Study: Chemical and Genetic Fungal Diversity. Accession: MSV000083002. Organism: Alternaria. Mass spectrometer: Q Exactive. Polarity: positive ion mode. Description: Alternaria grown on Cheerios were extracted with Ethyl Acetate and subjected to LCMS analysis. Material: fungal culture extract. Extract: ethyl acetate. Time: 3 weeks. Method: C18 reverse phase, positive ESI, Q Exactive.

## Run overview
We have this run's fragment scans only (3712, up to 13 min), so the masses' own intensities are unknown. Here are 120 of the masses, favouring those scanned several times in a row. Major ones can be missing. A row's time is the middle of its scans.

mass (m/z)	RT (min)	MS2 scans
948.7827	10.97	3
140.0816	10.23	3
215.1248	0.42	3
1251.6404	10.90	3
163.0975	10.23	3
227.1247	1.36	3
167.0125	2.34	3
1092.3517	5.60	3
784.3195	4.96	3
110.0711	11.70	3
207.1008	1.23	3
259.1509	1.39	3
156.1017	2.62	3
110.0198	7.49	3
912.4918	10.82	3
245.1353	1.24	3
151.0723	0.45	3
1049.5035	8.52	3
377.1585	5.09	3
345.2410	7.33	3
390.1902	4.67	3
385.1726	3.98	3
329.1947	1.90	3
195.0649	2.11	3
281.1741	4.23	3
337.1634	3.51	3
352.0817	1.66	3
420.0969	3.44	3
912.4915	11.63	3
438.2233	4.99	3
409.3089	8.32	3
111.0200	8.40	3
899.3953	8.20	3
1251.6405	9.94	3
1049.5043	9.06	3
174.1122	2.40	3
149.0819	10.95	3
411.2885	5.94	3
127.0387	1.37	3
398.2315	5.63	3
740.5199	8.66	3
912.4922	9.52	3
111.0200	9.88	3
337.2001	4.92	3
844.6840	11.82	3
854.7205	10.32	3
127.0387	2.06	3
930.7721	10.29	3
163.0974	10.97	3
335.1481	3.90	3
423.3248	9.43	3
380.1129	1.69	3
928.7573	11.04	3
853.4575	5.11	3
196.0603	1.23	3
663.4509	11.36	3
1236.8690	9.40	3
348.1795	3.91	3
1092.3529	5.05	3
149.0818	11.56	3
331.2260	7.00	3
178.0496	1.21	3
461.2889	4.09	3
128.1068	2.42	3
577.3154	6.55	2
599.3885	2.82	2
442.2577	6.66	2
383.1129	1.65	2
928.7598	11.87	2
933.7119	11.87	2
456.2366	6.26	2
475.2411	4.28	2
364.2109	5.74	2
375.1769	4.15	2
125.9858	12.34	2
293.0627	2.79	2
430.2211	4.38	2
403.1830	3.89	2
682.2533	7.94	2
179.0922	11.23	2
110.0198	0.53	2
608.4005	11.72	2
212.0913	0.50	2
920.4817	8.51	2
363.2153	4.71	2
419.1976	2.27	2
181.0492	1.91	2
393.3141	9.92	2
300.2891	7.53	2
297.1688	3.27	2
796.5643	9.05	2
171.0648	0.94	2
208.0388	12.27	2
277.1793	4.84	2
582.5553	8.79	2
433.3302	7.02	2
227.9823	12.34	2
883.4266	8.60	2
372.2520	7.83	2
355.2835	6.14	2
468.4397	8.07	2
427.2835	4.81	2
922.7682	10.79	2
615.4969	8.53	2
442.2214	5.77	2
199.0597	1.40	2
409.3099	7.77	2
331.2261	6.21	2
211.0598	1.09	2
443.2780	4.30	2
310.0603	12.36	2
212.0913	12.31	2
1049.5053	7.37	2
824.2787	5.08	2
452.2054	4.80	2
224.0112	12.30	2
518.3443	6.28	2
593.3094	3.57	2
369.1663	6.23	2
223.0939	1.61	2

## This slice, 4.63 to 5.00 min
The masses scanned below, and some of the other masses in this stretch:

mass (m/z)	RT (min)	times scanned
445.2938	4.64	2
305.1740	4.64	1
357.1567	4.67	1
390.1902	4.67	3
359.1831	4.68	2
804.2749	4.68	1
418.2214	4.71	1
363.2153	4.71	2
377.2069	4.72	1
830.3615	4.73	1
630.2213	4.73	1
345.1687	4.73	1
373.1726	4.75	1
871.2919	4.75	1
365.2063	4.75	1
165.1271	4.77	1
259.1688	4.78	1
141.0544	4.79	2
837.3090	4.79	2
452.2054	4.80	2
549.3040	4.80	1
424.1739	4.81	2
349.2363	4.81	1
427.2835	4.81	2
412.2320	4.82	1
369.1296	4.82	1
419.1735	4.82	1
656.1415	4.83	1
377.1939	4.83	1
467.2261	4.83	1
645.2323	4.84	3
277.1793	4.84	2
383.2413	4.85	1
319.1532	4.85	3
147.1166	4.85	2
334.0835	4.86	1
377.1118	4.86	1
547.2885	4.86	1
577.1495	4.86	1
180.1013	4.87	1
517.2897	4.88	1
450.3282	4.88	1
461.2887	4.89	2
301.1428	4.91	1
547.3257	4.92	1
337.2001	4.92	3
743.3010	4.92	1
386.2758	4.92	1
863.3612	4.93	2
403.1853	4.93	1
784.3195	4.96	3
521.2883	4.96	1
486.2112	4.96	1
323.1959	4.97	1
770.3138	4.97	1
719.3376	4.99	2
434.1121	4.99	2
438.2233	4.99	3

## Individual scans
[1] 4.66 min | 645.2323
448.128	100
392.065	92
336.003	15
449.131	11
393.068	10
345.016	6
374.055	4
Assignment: Ion formula probably C33H39O13+. The selected precursor is its M+2 isotope peak.

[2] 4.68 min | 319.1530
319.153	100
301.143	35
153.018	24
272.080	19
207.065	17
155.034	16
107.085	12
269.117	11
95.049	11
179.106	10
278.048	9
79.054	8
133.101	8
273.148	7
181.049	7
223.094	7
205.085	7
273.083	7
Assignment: C18H23O5+; most likely C18H22O5 as [M+H]+. No structure assigned. Confidence 0.91.
Peak formulas, by exact mass: m/z 79.054 C6H7+ | m/z 95.049 C6H7O+ | m/z 107.085 C8H11+ | m/z 133.101 C10H13+ loss of C8H10O5 | m/z 153.018 C7H5O4+ loss of C11H18O | m/z 155.034 C7H7O4+ loss of C11H16O | m/z 179.106 C11H15O2+ loss of C7H8O3 | m/z 181.049 C9H9O4+ loss of C9H14O | m/z 205.085 C12H13O3+ loss of C6H10O2 | m/z 207.065 C11H11O4+ loss of C7H12O | m/z 269.117 C17H17O3+ | m/z 273.148 C17H21O3+ loss of CH2O2 | m/z 301.143 C18H21O4+ loss of H2O | m/z 319.153 C18H23O5+ (precursor)

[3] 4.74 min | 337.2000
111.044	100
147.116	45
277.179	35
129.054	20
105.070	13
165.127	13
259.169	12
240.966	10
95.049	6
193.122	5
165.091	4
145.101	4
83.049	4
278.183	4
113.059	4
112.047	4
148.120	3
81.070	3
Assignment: C19H29O5+; most likely C19H28O5 as [M+H]+. No structure assigned. Confidence 0.85.
Peak formulas, by exact mass: m/z 95.049 C6H7O+ | m/z 105.070 C8H9+ | m/z 111.044 C6H7O2+ | m/z 129.054 C6H9O3+ | m/z 145.101 C11H13+ loss of C8H16O5 | m/z 147.116 C11H15+ loss of C8H14O5 | m/z 165.091 C10H13O2+ loss of C9H16O3 | m/z 165.127 C11H17O+ loss of C8H12O4 | m/z 193.122 C12H17O2+ loss of C7H12O3 | m/z 259.169 C17H23O2+ loss of C2H6O3 | m/z 277.179 C17H25O3+ loss of C2H4O2

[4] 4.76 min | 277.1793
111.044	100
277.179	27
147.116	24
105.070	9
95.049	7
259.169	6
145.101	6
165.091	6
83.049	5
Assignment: The ion is C17H25O3+. Confidence 0.99.
Peak formulas, by exact mass: m/z 83.049 C5H7O+ loss of C12H18O2 | m/z 95.049 C6H7O+ loss of C11H18O2 | m/z 105.070 C8H9+ loss of C9H16O3 | m/z 111.044 C6H7O2+ loss of C11H18O | m/z 145.101 C11H13+ loss of C6H12O3 | m/z 147.116 C11H15+ loss of C6H10O3 | m/z 165.091 C10H13O2+ loss of C7H12O | m/z 259.169 C17H23O2+ loss of H2O | m/z 277.179 C17H25O3+ (precursor)

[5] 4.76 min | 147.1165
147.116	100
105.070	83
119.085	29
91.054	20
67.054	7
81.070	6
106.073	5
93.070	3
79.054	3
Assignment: The ion is C11H15+. Confidence 1.00.
Peak formulas, by exact mass: m/z 67.054 C5H7+ loss of C6H8 | m/z 81.070 C6H9+ loss of C5H6 | m/z 91.054 C7H7+ loss of C4H8 | m/z 93.070 C7H9+ loss of C4H6 | m/z 105.070 C8H9+ loss of C3H6 | m/z 119.085 C9H11+ loss of C2H4 | m/z 147.116 C11H15+ (precursor)

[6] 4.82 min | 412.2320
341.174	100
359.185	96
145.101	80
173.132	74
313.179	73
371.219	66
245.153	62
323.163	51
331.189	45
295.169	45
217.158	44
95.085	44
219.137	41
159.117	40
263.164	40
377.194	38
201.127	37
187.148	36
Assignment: The ion is C21H34NO7+. Confidence 1.00.
Peak formulas, by exact mass: m/z 95.085 C7H11+ | m/z 145.101 C11H13+ | m/z 159.117 C12H15+ | m/z 173.132 C13H17+ | m/z 187.148 C14H19+ | m/z 201.127 C14H17O+ | m/z 217.158 C15H21O+ loss of C6H13NO6 | m/z 219.137 C14H19O2+ loss of C7H15NO5 | m/z 245.153 C16H21O2+ loss of C5H13NO5 | m/z 263.164 C16H23O3+ loss of C5H11NO4 | m/z 295.169 C20H23O2+ | m/z 313.179 C20H25O3+ | m/z 323.163 C21H23O3+ | m/z 331.189 C20H27O4+ | m/z 341.174 C21H25O4+ | m/z 359.185 C21H27O5+ loss of 2 H2O + NH3 | m/z 377.194 C21H29O6+ loss of H2O + NH3

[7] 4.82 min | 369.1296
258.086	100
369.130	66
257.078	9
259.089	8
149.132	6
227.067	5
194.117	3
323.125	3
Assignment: C19H22NaO6+; most likely C19H22O6 as [M+Na]+. No structure assigned. Confidence 0.79.
Peak formulas, by exact mass: m/z 149.132 C11H17+ | m/z 227.067 C12H12NaO3+ loss of C7H10O3 | m/z 257.078 C13H14NaO4+ loss of C6H8O2 | m/z 258.086 C13H15NaO4+• | m/z 369.130 C19H22NaO6+ (precursor)

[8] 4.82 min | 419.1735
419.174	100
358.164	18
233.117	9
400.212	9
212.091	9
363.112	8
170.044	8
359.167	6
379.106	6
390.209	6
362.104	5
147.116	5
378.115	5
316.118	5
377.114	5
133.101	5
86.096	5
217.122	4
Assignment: Neutral losses: C4H8 to 363.112. Small ions: 170.044 C7H8NO4+, 147.116 C11H15+, 133.101 C10H13+, 86.096 C5H12N+. Commonly read as 86.096 (leucine or isoleucine immonium), though other structures fit.

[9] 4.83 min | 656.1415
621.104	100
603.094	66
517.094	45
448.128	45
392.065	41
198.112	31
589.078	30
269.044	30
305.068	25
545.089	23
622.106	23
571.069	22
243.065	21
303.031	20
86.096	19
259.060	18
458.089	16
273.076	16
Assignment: Ion formula probably C31H30NO13S+. Confidence 0.80.
Peak formulas, by exact mass: m/z 198.112 C10H16NO3+ | m/z 243.065 C14H11O4+ | m/z 259.060 C14H11O5+ | m/z 269.044 C15H9O5+ | m/z 273.076 C15H13O5+ | m/z 305.068 C12H17O7S+ | m/z 392.065 C14H18NO10S+ | m/z 448.128 C29H20O5+• | m/z 458.089 C22H20NO8S+ loss of C9H10O5 | m/z 517.094 C28H21O8S+ loss of C3H9NO5 | m/z 545.089 C29H21O9S+ | m/z 571.069 C30H19O10S+ | m/z 589.078 C30H21O11S+ | m/z 603.094 C31H23O11S+ loss of 2 H2O + NH3 | m/z 621.104 C31H25O12S+ loss of H2O + NH3

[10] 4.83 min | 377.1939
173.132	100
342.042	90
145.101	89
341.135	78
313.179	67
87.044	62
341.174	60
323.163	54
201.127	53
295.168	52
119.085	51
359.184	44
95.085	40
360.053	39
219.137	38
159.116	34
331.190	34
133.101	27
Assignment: The ion is C21H29O6+. A better scan would help confirm this. Confidence 0.96.
Peak formulas, by exact mass: m/z 87.044 C4H7O2+ | m/z 95.085 C7H11+ | m/z 119.085 C9H11+ | m/z 133.101 C10H13+ | m/z 145.101 C11H13+ | m/z 159.116 C12H15+ | m/z 173.132 C13H17+ | m/z 201.127 C14H17O+ loss of C7H12O5 | m/z 219.137 C14H19O2+ loss of C7H10O4 | m/z 295.168 C20H23O2+ | m/z 313.179 C20H25O3+ loss of CH2O2 + H2O | m/z 323.163 C21H23O3+ loss of 3 H2O | m/z 331.190 C20H27O4+ loss of CH2O2 | m/z 341.174 C21H25O4+ loss of 2 H2O | m/z 359.184 C21H27O5+ loss of H2O

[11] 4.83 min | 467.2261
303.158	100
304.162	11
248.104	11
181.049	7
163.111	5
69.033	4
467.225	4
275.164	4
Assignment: Ion formula probably C24H35O9+. Confidence 0.51.
Peak formulas, by exact mass: m/z 163.111 C11H15O+ | m/z 181.049 C9H9O4+ | m/z 248.104 C14H16O4+• | m/z 303.158 C18H23O4+ loss of C6H12O5 | m/z 467.225 C24H35O9+ (precursor)

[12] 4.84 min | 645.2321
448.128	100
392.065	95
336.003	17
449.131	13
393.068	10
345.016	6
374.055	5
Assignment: Ion formula probably C33H39O13+. The selected precursor is its M+2 isotope peak.

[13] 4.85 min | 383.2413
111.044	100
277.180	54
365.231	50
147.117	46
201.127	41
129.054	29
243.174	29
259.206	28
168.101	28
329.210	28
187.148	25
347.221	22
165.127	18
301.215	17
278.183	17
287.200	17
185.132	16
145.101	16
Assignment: The ion is C21H35O6+. A better scan would help confirm this. Confidence 0.91.
Peak formulas, by exact mass: m/z 111.044 C6H7O2+ | m/z 129.054 C6H9O3+ | m/z 145.101 C11H13+ | m/z 147.117 C11H15+ | m/z 165.127 C11H17O+ | m/z 185.132 C14H17+ | m/z 187.148 C14H19+ loss of C7H16O6 | m/z 201.127 C14H17O+ | m/z 259.206 C18H27O+ loss of C3H8O5 | m/z 277.180 C17H25O3+ loss of C4H10O3 | m/z 287.200 C19H27O2+ | m/z 301.215 C20H29O2+ | m/z 329.210 C21H29O3+ loss of 3 H2O | m/z 347.221 C21H31O4+ loss of 2 H2O | m/z 365.231 C21H33O5+ loss of H2O

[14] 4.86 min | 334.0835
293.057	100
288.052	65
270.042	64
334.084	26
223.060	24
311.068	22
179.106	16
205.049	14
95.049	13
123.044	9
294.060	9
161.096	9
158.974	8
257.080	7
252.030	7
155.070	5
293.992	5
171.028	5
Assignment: Small ions: 155.070 C8H11O3+, 123.044 C7H7O2+, 95.049 C6H7O+.

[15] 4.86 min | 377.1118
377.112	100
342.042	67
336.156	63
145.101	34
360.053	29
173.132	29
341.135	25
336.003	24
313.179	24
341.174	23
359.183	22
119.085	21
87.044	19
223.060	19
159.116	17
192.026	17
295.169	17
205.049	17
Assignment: Neutral losses: HCl to 341.135. Small ions: 173.132 C13H17+, 159.116 C12H15+, 145.101 C11H13+, 119.085 C9H11+, 87.044 C4H7O2+.

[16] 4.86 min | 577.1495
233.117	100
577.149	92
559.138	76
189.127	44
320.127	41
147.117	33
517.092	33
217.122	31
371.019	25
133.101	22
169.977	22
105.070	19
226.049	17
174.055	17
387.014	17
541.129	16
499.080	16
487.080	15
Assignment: Precursor ion composition C22H29N2O16+; no structure assigned.
Peak formulas, by exact mass: m/z 105.070 C8H9+ | m/z 133.101 C10H13+ | m/z 147.117 C11H15+ | m/z 174.055 C10H8NO2+ | m/z 189.127 C13H17O+ | m/z 217.122 C14H17O2+ | m/z 226.049 C13H8NO3+ | m/z 233.117 C14H17O3+ | m/z 320.127 C20H18NO3+ | m/z 371.019 C9H11N2O14+ | m/z 387.014 C9H11N2O15+ loss of C13H18O | m/z 487.080 C18H19N2O14+ loss of C4H10O2 | m/z 499.080 C19H19N2O14+ | m/z 517.092 C19H21N2O15+ loss of C3H8O | m/z 541.129 C22H25N2O14+ loss of 2 H2O | m/z 559.138 C22H27N2O15+ loss of H2O | m/z 577.149 C22H29N2O16+ (precursor)

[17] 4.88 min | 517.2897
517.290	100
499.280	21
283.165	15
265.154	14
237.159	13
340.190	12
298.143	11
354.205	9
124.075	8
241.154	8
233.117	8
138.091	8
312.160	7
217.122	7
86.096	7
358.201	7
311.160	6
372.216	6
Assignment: C28H41N2O7+; most likely C28H40N2O7 as [M+H]+. No structure assigned. Confidence 0.79.
Peak formulas, by exact mass: m/z 86.096 C5H12N+ | m/z 124.075 C7H10NO+ | m/z 138.091 C8H12NO+ | m/z 217.122 C14H17O2+ | m/z 233.117 C14H17O3+ | m/z 237.159 C13H21N2O2+ | m/z 241.154 C12H21N2O3+ | m/z 265.154 C14H21N2O3+ | m/z 283.165 C14H23N2O4+ | m/z 298.143 C18H20NO3+ | m/z 311.160 C15H23N2O5+ | m/z 312.160 C19H22NO3+ | m/z 340.190 C21H26NO3+ loss of C7H15NO4 | m/z 354.205 C22H28NO3+ loss of C6H13NO4 | m/z 358.201 C21H28NO4+ loss of C7H13NO3 | m/z 372.216 C22H30NO4+ loss of C6H11NO3 | m/z 499.280 C28H39N2O6+ loss of H2O | m/z 517.290 C28H41N2O7+ (precursor)

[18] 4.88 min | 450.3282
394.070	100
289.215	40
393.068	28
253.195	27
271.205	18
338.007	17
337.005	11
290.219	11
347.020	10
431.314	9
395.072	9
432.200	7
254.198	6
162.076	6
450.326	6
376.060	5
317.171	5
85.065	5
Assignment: Ion formula probably C27H45O5+. The selected precursor is its M+1 isotope peak.

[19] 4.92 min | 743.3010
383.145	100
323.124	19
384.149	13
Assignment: Ion formula probably C40H48NaO12+. Confidence 0.79.
Peak formulas, by exact mass: m/z 323.124 C18H20NaO4+ | m/z 383.145 C20H24NaO6+

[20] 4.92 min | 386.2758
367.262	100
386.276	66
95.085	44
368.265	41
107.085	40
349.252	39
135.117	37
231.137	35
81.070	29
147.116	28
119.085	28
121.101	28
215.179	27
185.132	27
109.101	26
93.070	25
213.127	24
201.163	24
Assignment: The ion is C25H37O3+. The selected precursor is its M+1 isotope peak. Confidence 0.96.

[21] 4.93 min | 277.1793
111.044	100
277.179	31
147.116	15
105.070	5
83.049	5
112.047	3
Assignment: The ion is C17H25O3+. Confidence 0.99.
Peak formulas, by exact mass: m/z 83.049 C5H7O+ loss of C12H18O2 | m/z 105.070 C8H9+ loss of C9H16O3 | m/z 111.044 C6H7O2+ loss of C11H18O | m/z 147.116 C11H15+ loss of C6H10O3 | m/z 277.179 C17H25O3+ (precursor)

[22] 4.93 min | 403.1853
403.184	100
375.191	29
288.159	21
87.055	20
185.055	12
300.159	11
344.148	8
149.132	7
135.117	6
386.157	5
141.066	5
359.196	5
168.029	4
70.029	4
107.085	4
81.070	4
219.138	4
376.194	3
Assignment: C21H27N2O6+; most likely C21H26N2O6 as [M+H]+. No structure assigned. Confidence 0.86.
Peak formulas, by exact mass: m/z 70.029 C3H4NO+ | m/z 81.070 C6H9+ | m/z 87.055 C3H7N2O+ | m/z 107.085 C8H11+ | m/z 135.117 C10H15+ | m/z 141.066 C6H9N2O2+ | m/z 149.132 C11H17+ | m/z 168.029 C7H6NO4+ | m/z 185.055 C7H9N2O4+ | m/z 219.138 C14H19O2+ loss of C7H8N2O4 | m/z 288.159 C17H22NO3+ loss of C4H5NO3 | m/z 300.159 C18H22NO3+ loss of C3H5NO3 | m/z 344.148 C19H22NO5+ loss of C2H5NO | m/z 359.196 C20H27N2O4+ loss of CO2 | m/z 375.191 C20H27N2O5+ loss of CO | m/z 403.184 C21H27N2O6+ (precursor)

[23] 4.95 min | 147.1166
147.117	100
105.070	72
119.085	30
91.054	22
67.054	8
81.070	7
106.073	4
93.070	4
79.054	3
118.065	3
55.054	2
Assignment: The ion is C11H15+. Confidence 1.00.
Peak formulas, by exact mass: m/z 67.054 C5H7+ loss of C6H8 | m/z 79.054 C6H7+ loss of C5H8 | m/z 81.070 C6H9+ loss of C5H6 | m/z 91.054 C7H7+ loss of C4H8 | m/z 93.070 C7H9+ loss of C4H6 | m/z 105.070 C8H9+ loss of C3H6 | m/z 119.085 C9H11+ loss of C2H4 | m/z 147.117 C11H15+ (precursor)

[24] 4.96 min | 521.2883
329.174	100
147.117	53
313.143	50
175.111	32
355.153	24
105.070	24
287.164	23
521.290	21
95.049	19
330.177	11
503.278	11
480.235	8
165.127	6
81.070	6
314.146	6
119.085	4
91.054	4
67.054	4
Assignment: Ion formula probably C32H41O6+. Confidence 0.79.
Peak formulas, by exact mass: m/z 81.070 C6H9+ | m/z 95.049 C6H7O+ | m/z 105.070 C8H9+ | m/z 119.085 C9H11+ | m/z 147.117 C11H15+ | m/z 165.127 C11H17O+ | m/z 175.111 C12H15O+ | m/z 287.164 C18H23O3+ | m/z 313.143 C19H21O4+ | m/z 329.174 C20H25O4+ loss of C12H16O2 | m/z 355.153 C21H23O5+ loss of C11H18O | m/z 503.278 C32H39O5+ loss of H2O | m/z 521.290 C32H41O6+ (precursor)

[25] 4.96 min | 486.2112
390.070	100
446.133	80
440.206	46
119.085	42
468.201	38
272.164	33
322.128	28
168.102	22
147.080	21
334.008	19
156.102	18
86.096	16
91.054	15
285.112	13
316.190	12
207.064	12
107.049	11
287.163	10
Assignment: Ion formula probably C26H32NO8+. A better scan would help confirm this. Confidence 0.86.
Peak formulas, by exact mass: m/z 91.054 C7H7+ | m/z 107.049 C7H7O+ | m/z 119.085 C9H11+ | m/z 147.080 C10H11O+ | m/z 156.102 C8H14NO2+ | m/z 168.102 C9H14NO2+ | m/z 207.064 C11H11O4+ | m/z 272.164 C17H22NO2+ | m/z 285.112 C17H17O4+ | m/z 287.163 C18H23O3+ loss of C8H9NO5 | m/z 316.190 C19H26NO3+ loss of C7H6O5 | m/z 322.128 C16H20NO6+ loss of C10H12O2 | m/z 440.206 C25H30NO6+ loss of CH2O2 | m/z 468.201 C26H30NO7+ loss of H2O

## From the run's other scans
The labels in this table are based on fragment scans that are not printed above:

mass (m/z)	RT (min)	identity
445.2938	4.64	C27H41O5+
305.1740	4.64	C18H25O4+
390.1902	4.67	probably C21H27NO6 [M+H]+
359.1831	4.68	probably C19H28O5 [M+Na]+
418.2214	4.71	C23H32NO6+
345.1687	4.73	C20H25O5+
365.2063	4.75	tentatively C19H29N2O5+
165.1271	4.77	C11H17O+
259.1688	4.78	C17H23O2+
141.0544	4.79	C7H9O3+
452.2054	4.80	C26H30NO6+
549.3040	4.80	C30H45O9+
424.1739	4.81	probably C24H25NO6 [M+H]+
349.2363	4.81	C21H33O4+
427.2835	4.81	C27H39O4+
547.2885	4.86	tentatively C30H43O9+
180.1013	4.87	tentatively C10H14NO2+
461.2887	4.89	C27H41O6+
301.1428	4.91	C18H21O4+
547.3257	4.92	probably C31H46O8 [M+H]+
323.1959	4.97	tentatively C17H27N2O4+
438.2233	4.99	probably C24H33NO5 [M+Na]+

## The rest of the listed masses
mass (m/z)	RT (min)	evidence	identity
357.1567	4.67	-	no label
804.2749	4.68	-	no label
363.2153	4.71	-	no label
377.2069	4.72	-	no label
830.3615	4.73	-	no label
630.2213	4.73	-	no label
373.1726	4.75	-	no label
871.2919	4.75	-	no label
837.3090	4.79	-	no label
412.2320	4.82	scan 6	C21H34NO7+
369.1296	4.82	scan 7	probably C19H22O6 [M+Na]+
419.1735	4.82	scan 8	no label
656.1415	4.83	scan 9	tentatively C31H30NO13S+
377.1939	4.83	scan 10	probably C21H29O6+
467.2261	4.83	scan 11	tentatively C24H35O9+
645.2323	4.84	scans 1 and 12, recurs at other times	perhaps an isotope peak of C33H39O13+ (perhaps background, or a peak's tail)
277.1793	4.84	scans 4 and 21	C17H25O3+
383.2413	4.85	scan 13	probably C21H35O6+
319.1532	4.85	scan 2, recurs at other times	probably C18H22O5 [M+H]+ (perhaps background, or a peak's tail)
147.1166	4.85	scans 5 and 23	C11H15+
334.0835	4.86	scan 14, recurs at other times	no label (perhaps background, or a peak's tail)
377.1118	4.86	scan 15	no label
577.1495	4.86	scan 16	C22H29N2O16+
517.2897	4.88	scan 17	probably C28H40N2O7 [M+H]+
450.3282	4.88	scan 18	perhaps an isotope peak of C27H45O5+
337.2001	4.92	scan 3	probably C19H28O5 [M+H]+
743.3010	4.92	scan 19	tentatively C40H48NaO12+
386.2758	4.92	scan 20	perhaps an isotope peak of C25H37O3+
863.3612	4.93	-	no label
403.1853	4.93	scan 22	probably C21H26N2O6 [M+H]+
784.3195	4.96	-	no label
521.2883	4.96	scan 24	tentatively C32H41O6+
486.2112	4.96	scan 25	tentatively C26H32NO8+
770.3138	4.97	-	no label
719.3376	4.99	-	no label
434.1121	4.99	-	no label